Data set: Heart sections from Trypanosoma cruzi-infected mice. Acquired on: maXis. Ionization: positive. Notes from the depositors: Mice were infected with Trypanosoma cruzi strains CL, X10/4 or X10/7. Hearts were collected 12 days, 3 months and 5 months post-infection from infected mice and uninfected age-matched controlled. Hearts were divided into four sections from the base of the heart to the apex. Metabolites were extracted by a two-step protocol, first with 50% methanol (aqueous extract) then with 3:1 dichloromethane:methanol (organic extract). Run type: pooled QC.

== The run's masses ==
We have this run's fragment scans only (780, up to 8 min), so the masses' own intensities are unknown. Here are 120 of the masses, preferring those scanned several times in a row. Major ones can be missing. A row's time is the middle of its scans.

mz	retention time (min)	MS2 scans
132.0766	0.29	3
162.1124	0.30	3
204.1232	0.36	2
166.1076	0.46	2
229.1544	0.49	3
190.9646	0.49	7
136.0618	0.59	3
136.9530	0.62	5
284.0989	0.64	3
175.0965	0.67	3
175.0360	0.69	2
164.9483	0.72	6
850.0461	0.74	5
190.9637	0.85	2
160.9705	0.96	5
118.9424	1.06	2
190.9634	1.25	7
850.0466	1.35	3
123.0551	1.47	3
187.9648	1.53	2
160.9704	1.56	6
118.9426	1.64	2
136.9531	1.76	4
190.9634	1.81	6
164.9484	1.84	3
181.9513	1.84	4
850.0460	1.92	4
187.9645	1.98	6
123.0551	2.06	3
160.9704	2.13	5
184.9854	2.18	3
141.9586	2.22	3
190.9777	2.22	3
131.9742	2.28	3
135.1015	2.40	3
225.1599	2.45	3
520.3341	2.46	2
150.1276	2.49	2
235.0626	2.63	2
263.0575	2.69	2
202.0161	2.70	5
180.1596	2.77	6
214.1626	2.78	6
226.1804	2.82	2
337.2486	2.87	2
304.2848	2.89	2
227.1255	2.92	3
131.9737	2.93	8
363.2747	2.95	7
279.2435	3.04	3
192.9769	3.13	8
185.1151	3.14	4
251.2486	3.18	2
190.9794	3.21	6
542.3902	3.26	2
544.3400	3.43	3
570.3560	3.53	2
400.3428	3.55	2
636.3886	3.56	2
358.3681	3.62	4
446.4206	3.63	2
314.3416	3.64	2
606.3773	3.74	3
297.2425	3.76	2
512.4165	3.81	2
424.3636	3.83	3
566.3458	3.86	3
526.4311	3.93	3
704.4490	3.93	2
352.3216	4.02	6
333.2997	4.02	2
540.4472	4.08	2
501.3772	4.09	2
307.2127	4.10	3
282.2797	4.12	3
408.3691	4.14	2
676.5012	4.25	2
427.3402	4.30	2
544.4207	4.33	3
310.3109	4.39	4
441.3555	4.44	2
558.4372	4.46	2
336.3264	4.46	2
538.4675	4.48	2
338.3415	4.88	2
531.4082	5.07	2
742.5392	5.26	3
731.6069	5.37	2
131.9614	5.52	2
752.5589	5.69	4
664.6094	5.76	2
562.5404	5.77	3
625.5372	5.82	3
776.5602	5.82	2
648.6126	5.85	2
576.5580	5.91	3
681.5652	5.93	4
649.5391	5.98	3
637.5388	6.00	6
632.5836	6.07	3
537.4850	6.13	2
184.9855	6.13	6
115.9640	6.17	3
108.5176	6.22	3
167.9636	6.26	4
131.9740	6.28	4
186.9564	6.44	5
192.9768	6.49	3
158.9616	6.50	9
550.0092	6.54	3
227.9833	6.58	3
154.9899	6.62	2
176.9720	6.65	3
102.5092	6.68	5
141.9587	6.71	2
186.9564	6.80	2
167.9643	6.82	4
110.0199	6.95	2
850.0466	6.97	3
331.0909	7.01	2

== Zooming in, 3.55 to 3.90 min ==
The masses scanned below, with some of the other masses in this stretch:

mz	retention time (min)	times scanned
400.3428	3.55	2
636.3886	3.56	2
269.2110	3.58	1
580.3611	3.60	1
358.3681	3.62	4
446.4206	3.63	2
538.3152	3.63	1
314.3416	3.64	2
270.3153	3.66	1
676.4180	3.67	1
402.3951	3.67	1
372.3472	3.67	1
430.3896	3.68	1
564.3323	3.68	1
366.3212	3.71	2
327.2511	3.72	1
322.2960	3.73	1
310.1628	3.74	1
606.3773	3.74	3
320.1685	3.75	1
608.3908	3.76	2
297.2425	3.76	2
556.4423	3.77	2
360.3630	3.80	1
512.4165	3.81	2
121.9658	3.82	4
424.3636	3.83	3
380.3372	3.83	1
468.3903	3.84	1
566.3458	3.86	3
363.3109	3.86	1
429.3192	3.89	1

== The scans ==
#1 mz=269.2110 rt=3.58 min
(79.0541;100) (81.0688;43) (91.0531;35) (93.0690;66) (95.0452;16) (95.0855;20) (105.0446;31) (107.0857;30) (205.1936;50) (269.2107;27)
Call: Ion formula C16H29O3+; adduct and structure open.
Peaks:
79.0541: C6H7+
81.0688: C6H9+
91.0531: C7H7+
93.0690: C7H9+
95.0855: C7H11+
107.0857: C8H11+
205.1936: C15H25+
269.2107: C16H29O3+ (precursor)

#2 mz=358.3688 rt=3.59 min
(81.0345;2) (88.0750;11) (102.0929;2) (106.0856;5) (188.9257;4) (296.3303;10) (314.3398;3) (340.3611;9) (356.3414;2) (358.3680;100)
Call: Best ion formula, uncertain: C22H48NO2+.

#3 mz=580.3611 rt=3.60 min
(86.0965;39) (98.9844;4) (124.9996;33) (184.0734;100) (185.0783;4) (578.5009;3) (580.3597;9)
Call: Likely formula C28H54NO9P ([M+H]+, ion C28H55NO9P+). Likely class: Glycerophospholipids.
Peaks:
86.0965: C5H12N+
124.9996: C2H6O4P+
184.0734: C5H15NO4P+
580.3597: C28H55NO9P+ (precursor)

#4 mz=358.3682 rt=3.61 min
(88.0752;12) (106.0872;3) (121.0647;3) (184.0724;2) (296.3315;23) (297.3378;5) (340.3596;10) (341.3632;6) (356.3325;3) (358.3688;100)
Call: Best ion formula, uncertain: C22H48NO2+.
Peaks:
88.0752: C4H10NO+
106.0872: C4H12NO2+
296.3315: C20H42N+
340.3596: C22H46NO+
358.3688: C22H48NO2+ (precursor)

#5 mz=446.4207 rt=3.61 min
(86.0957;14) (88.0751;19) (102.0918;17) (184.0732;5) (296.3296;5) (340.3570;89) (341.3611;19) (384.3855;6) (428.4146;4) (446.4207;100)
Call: Likely formula C26H55NO4 ([M+H]+, ion C26H56NO4+).
Peaks:
86.0957: C5H12N+
88.0751: C4H10NO+
102.0918: C5H12NO+
296.3296: C20H42N+
340.3570: C22H46NO+
384.3855: C24H50NO2+
446.4207: C26H56NO4+ (precursor)
Chance of each structure for C26H55NO4 [M+H]+:
CCCCCCCCCCCCCCCCCCN(CCO)CCOCCOCCO (in silico) (0.16)
not listed (0.84)

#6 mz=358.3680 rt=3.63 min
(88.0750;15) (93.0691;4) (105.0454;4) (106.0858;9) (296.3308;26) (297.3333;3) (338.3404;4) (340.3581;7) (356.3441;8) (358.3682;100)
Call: Best ion formula, uncertain: C22H48NO2+.
Peaks:
88.0750: C4H10NO+
93.0691: C7H9+
106.0858: C4H12NO2+
296.3308: C20H42N+
340.3581: C22H46NO+
358.3682: C22H48NO2+ (precursor)
Chance of each structure:
behenic-acid, CCCCCCCCCCCCCCCCCCCCCC(=O)O as [M+NH4]+ (0.10)
2-[2-(octadecylamino)ethoxy]ethanol, CCCCCCCCCCCCCCCCCCNCCOCCO as [M+H]+ (0.04)
not listed (0.86)

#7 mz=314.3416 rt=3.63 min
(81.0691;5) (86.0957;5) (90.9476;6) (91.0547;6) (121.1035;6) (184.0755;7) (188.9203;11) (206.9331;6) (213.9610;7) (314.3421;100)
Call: Not annotated.

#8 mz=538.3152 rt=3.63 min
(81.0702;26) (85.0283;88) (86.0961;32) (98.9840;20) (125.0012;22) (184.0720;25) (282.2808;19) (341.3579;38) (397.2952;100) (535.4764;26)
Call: Best ion formula, uncertain: C25H49NO9P+.
Peaks:
81.0702: C6H9+
85.0283: C4H5O2+
86.0961: C5H12N+
98.9840: H4O4P+
125.0012: C2H6O4P+
184.0720: C5H15NO4P+
282.2808: C18H36NO+
397.2952: C23H41O5+

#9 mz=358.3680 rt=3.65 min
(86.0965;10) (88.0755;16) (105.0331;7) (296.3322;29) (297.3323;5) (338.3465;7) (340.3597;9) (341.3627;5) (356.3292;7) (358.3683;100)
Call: Best ion formula, uncertain: C22H48NO2+.
Peaks:
86.0965: C5H12N+
88.0755: C4H10NO+
296.3322: C20H42N+
340.3597: C22H46NO+
358.3683: C22H48NO2+ (precursor)

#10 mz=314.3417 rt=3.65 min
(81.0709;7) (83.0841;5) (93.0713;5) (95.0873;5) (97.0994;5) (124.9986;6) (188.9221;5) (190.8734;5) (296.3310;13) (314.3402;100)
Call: Best ion formula, uncertain: C20H44NO+.

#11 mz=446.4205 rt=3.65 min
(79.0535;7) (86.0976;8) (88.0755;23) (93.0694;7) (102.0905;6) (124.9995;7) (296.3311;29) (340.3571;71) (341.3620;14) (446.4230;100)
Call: Likely formula C26H55NO4 ([M+H]+, ion C26H56NO4+). A better scan would help confirm this.
Peaks:
79.0535: C6H7+
86.0976: C5H12N+
88.0755: C4H10NO+
93.0694: C7H9+
102.0905: C5H12NO+
296.3311: C20H42N+
340.3571: C22H46NO+
446.4230: C26H56NO4+ (precursor)
Chance of each structure for C26H55NO4 [M+H]+:
CCCCCCCCCCCCCCCCCCN(CCO)CCOCCOCCO (in silico) (0.11)
not listed (0.89)

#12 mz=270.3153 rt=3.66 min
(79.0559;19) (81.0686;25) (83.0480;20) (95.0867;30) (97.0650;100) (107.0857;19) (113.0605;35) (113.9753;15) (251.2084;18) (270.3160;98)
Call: Best ion formula, uncertain: C18H40N+. A better scan would help confirm this. Much of the strong signal is not assigned to this ion.

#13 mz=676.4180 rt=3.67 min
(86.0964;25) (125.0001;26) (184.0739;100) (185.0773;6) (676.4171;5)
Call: Likely the lipid PC 26:3;O2 (C34H62NO10P, [M+H]+).
Peaks:
86.0964: C5H12N+
125.0001: C2H6O4P+
676.4171: C34H63NO10P+ (precursor)

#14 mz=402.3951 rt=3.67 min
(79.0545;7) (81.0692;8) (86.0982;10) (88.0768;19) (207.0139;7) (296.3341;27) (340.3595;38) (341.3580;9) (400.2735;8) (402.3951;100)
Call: No confident match or formula.

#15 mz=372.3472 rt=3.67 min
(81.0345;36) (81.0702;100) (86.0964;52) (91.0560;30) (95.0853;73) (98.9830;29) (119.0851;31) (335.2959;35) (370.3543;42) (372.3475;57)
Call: Best ion formula, uncertain: C22H46NO3+. A better scan would help confirm this.

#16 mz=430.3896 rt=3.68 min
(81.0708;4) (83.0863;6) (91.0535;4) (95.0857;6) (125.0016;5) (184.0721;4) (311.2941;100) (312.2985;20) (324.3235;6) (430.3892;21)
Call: Tentatively bis(2-hydroxyethyl)-methyl-(2-octadecanoyloxyethyl)azanium, CCCCCCCCCCCCCCCCCC(=O)OCC[N+](C)(CCO)CCO or a related isomer (C25H52NO4, [M]+). A better scan would help confirm this.
Peaks:
81.0708: C6H9+
83.0863: C6H11+
95.0857: C7H11+
311.2941: C20H39O2+
324.3235: C21H42NO+
430.3892: C25H52NO4+ (precursor)

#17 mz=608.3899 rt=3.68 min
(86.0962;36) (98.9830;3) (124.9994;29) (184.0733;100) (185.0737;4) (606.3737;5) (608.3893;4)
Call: A weak lead: PC 22:1;O, C30H58NO9P, [M+H]+.
Peaks:
86.0962: C5H12N+
124.9994: C2H6O4P+
184.0733: C5H15NO4P+
608.3893: C30H59NO9P+ (precursor)

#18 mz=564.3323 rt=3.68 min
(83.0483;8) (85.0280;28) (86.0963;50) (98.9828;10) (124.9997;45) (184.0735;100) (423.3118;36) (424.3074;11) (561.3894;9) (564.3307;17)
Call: Best ion formula, uncertain: C27H51NO9P+. Likely class: Glycerophospholipids.
Peaks:
83.0483: C5H7O+
85.0280: C4H5O2+
86.0963: C5H12N+
98.9828: H4O4P+
124.9997: C2H6O4P+
184.0735: C5H15NO4P+
423.3118: C25H43O5+
424.3074: C24H42NO5+
564.3307: C27H51NO9P+ (precursor)

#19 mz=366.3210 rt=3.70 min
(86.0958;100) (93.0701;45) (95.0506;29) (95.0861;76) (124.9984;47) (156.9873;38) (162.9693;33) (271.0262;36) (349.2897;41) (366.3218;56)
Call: Unknown.

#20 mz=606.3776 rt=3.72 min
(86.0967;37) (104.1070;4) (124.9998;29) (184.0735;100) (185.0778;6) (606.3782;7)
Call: A weak lead: PC 22:2;O, C30H56NO9P, [M+H]+.
Peaks:
86.0967: C5H12N+
104.1070: C5H14NO+
124.9998: C2H6O4P+
184.0735: C5H15NO4P+
606.3782: C30H57NO9P+ (precursor)

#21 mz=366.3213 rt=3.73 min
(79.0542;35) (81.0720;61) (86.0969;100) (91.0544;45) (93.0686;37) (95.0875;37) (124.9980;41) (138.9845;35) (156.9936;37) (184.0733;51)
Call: No annotation.

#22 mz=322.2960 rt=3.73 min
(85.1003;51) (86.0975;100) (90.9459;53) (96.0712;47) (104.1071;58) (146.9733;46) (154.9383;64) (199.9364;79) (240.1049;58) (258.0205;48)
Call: Best ion formula, uncertain: C17H40NO4+. This spectrum alone may not be enough to confirm it. Much of the strong signal is not assigned to this ion.

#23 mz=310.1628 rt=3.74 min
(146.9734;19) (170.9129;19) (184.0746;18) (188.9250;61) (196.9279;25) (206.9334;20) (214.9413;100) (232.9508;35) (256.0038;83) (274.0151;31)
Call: No annotation.

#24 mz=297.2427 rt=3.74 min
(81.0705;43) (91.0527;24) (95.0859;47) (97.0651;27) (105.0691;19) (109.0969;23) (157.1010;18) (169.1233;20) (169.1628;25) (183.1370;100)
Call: No confident match or formula.

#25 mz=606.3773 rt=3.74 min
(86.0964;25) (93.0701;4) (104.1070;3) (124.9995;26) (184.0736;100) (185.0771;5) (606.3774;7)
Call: A weak lead: PC 22:2;O, C30H56NO9P, [M+H]+.
Peaks:
86.0964: C5H12N+
124.9995: C2H6O4P+
606.3774: C30H57NO9P+ (precursor)

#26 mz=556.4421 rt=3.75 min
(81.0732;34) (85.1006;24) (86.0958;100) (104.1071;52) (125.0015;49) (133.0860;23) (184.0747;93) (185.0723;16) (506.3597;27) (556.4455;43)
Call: No confident match or formula.

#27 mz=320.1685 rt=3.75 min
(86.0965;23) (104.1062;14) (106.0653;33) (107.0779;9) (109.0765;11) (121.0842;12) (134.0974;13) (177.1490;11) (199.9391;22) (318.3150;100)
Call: Unknown.

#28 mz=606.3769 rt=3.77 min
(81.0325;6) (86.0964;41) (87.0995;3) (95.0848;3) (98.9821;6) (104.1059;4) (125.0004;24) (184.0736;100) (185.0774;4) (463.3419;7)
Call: A weak lead: PC 22:2;O, C30H56NO9P, [M+H]+.
Peaks:
81.0325: C5H5O+
86.0964: C5H12N+
104.1059: C5H14NO+
125.0004: C2H6O4P+
463.3419: C28H47O5+

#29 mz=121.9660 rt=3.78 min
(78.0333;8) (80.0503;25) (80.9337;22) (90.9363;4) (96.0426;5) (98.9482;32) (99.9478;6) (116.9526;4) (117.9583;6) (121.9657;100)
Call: Likely inorganic or metal-containing ion. A better scan would help confirm this.

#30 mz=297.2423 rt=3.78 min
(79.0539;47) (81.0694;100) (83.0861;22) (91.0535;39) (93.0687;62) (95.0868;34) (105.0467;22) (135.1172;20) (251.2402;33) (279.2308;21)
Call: Ion formula C18H33O3+; adduct and structure open.
Peaks:
79.0539: C6H7+
81.0694: C6H9+
83.0861: C6H11+
91.0535: C7H7+
93.0687: C7H9+
95.0868: C7H11+
135.1172: C10H15+
279.2308: C18H31O2+

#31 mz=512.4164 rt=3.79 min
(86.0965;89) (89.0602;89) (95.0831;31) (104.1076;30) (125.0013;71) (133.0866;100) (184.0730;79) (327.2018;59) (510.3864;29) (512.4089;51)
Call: Not annotated.

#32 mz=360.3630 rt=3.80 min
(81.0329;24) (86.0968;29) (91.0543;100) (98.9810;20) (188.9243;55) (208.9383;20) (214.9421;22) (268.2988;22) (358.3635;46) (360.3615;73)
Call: Tentatively Cetalkonium, CCCCCCCCCCCCCCCC[N+](C)(C)Cc1ccccc1 or a related isomer (C25H46N, [M]+). Much of the strong signal is not assigned to this ion.

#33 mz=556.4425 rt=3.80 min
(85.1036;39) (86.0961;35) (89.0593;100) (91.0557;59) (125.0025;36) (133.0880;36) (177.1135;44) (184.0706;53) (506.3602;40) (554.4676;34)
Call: Unknown.

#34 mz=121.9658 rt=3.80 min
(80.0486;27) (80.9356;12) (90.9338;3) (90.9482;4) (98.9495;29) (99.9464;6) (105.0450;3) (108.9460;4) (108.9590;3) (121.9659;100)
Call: Likely inorganic or metal-containing ion. A better scan would help confirm this.

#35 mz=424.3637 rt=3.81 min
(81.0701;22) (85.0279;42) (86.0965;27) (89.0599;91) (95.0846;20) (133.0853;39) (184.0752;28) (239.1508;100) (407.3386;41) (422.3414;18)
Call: Best ion formula, uncertain: C22H50NO6+.
Peaks:
81.0701: C6H9+
85.0279: C4H5O2+
95.0846: C7H11+
239.1508: C10H23O6+
407.3386: C22H47O6+

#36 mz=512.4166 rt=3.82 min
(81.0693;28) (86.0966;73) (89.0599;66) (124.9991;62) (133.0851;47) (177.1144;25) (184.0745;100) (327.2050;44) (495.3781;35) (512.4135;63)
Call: No confident match or formula.

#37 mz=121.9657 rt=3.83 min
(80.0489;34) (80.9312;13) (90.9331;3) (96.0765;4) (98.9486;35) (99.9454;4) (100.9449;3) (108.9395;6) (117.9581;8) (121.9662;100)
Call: Likely inorganic or metal-containing ion.

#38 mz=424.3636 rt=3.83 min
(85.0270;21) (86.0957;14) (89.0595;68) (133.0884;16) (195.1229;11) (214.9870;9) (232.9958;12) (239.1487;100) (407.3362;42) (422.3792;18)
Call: Likely Laureth-5, CCCCCCCCCCCCOCCOCCOCCOCCOCCO or a close isomer (C22H46O6, [M+NH4]+). Likely class: Organooxygen compounds.
Peaks:
85.0270: C4H5O2+
195.1229: C8H19O5+
239.1487: C10H23O6+
407.3362: C22H47O6+

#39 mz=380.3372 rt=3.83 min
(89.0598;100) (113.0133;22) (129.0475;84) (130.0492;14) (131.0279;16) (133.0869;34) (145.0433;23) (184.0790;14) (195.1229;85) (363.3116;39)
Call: Tentatively 3,6,9,12-Tetraoxatetracosan-1-ol, CCCCCCCCCCCCOCCOCCOCCOCCO or a related isomer (C20H42O5, [M+NH4]+).
Peaks:
195.1229: C8H19O5+
363.3116: C20H43O5+

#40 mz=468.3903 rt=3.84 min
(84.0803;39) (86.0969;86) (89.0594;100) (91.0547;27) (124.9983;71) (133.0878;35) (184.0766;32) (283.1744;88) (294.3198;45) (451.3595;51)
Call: Precursor loses NH3 to 451.3595.

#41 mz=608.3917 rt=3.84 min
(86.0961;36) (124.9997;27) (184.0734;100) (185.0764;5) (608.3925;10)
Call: A weak lead: PC 22:1;O, C30H58NO9P, [M+H]+.
Peaks:
86.0961: C5H12N+
124.9997: C2H6O4P+
184.0734: C5H15NO4P+
608.3925: C30H59NO9P+ (precursor)

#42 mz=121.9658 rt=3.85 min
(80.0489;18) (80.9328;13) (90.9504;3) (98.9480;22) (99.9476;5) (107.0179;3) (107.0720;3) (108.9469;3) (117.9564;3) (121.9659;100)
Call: Likely inorganic or metal-containing ion.

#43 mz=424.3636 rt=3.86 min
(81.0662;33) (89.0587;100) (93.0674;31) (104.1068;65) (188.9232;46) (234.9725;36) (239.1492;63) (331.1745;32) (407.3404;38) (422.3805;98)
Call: Best ion formula, uncertain: C22H50NO6+. Much of the strong signal is not assigned to this ion.

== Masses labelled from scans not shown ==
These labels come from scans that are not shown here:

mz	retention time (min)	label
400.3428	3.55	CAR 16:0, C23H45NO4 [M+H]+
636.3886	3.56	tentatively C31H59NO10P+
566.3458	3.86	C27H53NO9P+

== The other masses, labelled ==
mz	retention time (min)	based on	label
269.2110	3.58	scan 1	C16H29O3+
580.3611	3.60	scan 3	probably C28H54NO9P [M+H]+
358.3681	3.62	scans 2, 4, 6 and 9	tentatively C22H48NO2+, in a PEG-type series, so probably a contaminant
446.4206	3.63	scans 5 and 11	probably C26H55NO4 [M+H]+, in a PEG-type series, so probably a contaminant
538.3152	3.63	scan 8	tentatively C25H49NO9P+
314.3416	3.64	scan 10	tentatively C20H44NO+, in a PEG-type series, so probably a contaminant
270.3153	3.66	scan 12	tentatively C18H40N+ (the spectrum may be mixed), in a PEG-type series, so probably a contaminant
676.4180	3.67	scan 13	likely PC 26:3;O2, C34H62NO10P [M+H]+
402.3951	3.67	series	likely an ethoxylated polymer, one of a series 44.026 Da apart in neutral mass
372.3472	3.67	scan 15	tentatively C22H46NO3+
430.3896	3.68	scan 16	tentatively bis(2-hydroxyethyl)-methyl-(2-octadecanoyloxyethyl)azanium or an isomer, C25H52NO4 [M]+, usually a lab contaminant
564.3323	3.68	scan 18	tentatively C27H51NO9P+
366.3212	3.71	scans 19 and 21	not assigned
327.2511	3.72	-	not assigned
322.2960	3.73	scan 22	tentatively C17H40NO4+ (the spectrum may be mixed)
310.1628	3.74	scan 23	not assigned
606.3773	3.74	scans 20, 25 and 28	tentatively PC 22:2;O, C30H56NO9P [M+H]+
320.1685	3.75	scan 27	not assigned
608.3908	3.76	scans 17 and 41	tentatively PC 22:1;O, C30H58NO9P [M+H]+
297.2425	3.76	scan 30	C18H33O3+
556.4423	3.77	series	likely an ethoxylated polymer, one of a series 44.026 Da apart in neutral mass
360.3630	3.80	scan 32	tentatively Cetalkonium or an isomer, C25H46N [M]+ (the spectrum may be mixed), usually a lab contaminant
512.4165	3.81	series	likely an ethoxylated polymer, one of a series 44.026 Da apart in neutral mass
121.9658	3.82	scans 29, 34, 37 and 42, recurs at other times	probably an inorganic or metal-containing ion (perhaps background, or a peak's tail)
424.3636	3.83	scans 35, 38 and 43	likely Laureth-5 or an isomer, C22H46O6 [M+NH4]+, usually a lab contaminant
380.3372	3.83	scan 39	tentatively 3,6,9,12-Tetraoxatetracosan-1-ol or an isomer, C20H42O5 [M+NH4]+, usually a lab contaminant
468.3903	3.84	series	likely an ethoxylated polymer, one of a series 44.026 Da apart in neutral mass
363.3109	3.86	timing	probably [M+H]+ of the molecule that gives 380.3372 (tentatively 3,6,9,12-Tetraoxatetracosan-1-ol or an isomer), usually a lab contaminant
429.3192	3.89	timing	probably [M+Na]+ of the molecule that gives 424.3636 (likely Laureth-5 or an isomer), usually a lab contaminant

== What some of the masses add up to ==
- At 3.83 min, 2 masses probably come from one molecule, likely Laureth-5 or an isomer (C22H46O6), usually a lab contaminant: 424.3636 [M+NH4]+ and 429.3192 [M+Na]+.
- At 3.83 min, 2 masses probably come from one molecule, tentatively 3,6,9,12-Tetraoxatetracosan-1-ol or an isomer (C20H42O5), usually a lab contaminant: 380.3372 [M+NH4]+ and 363.3109 [M+H]+.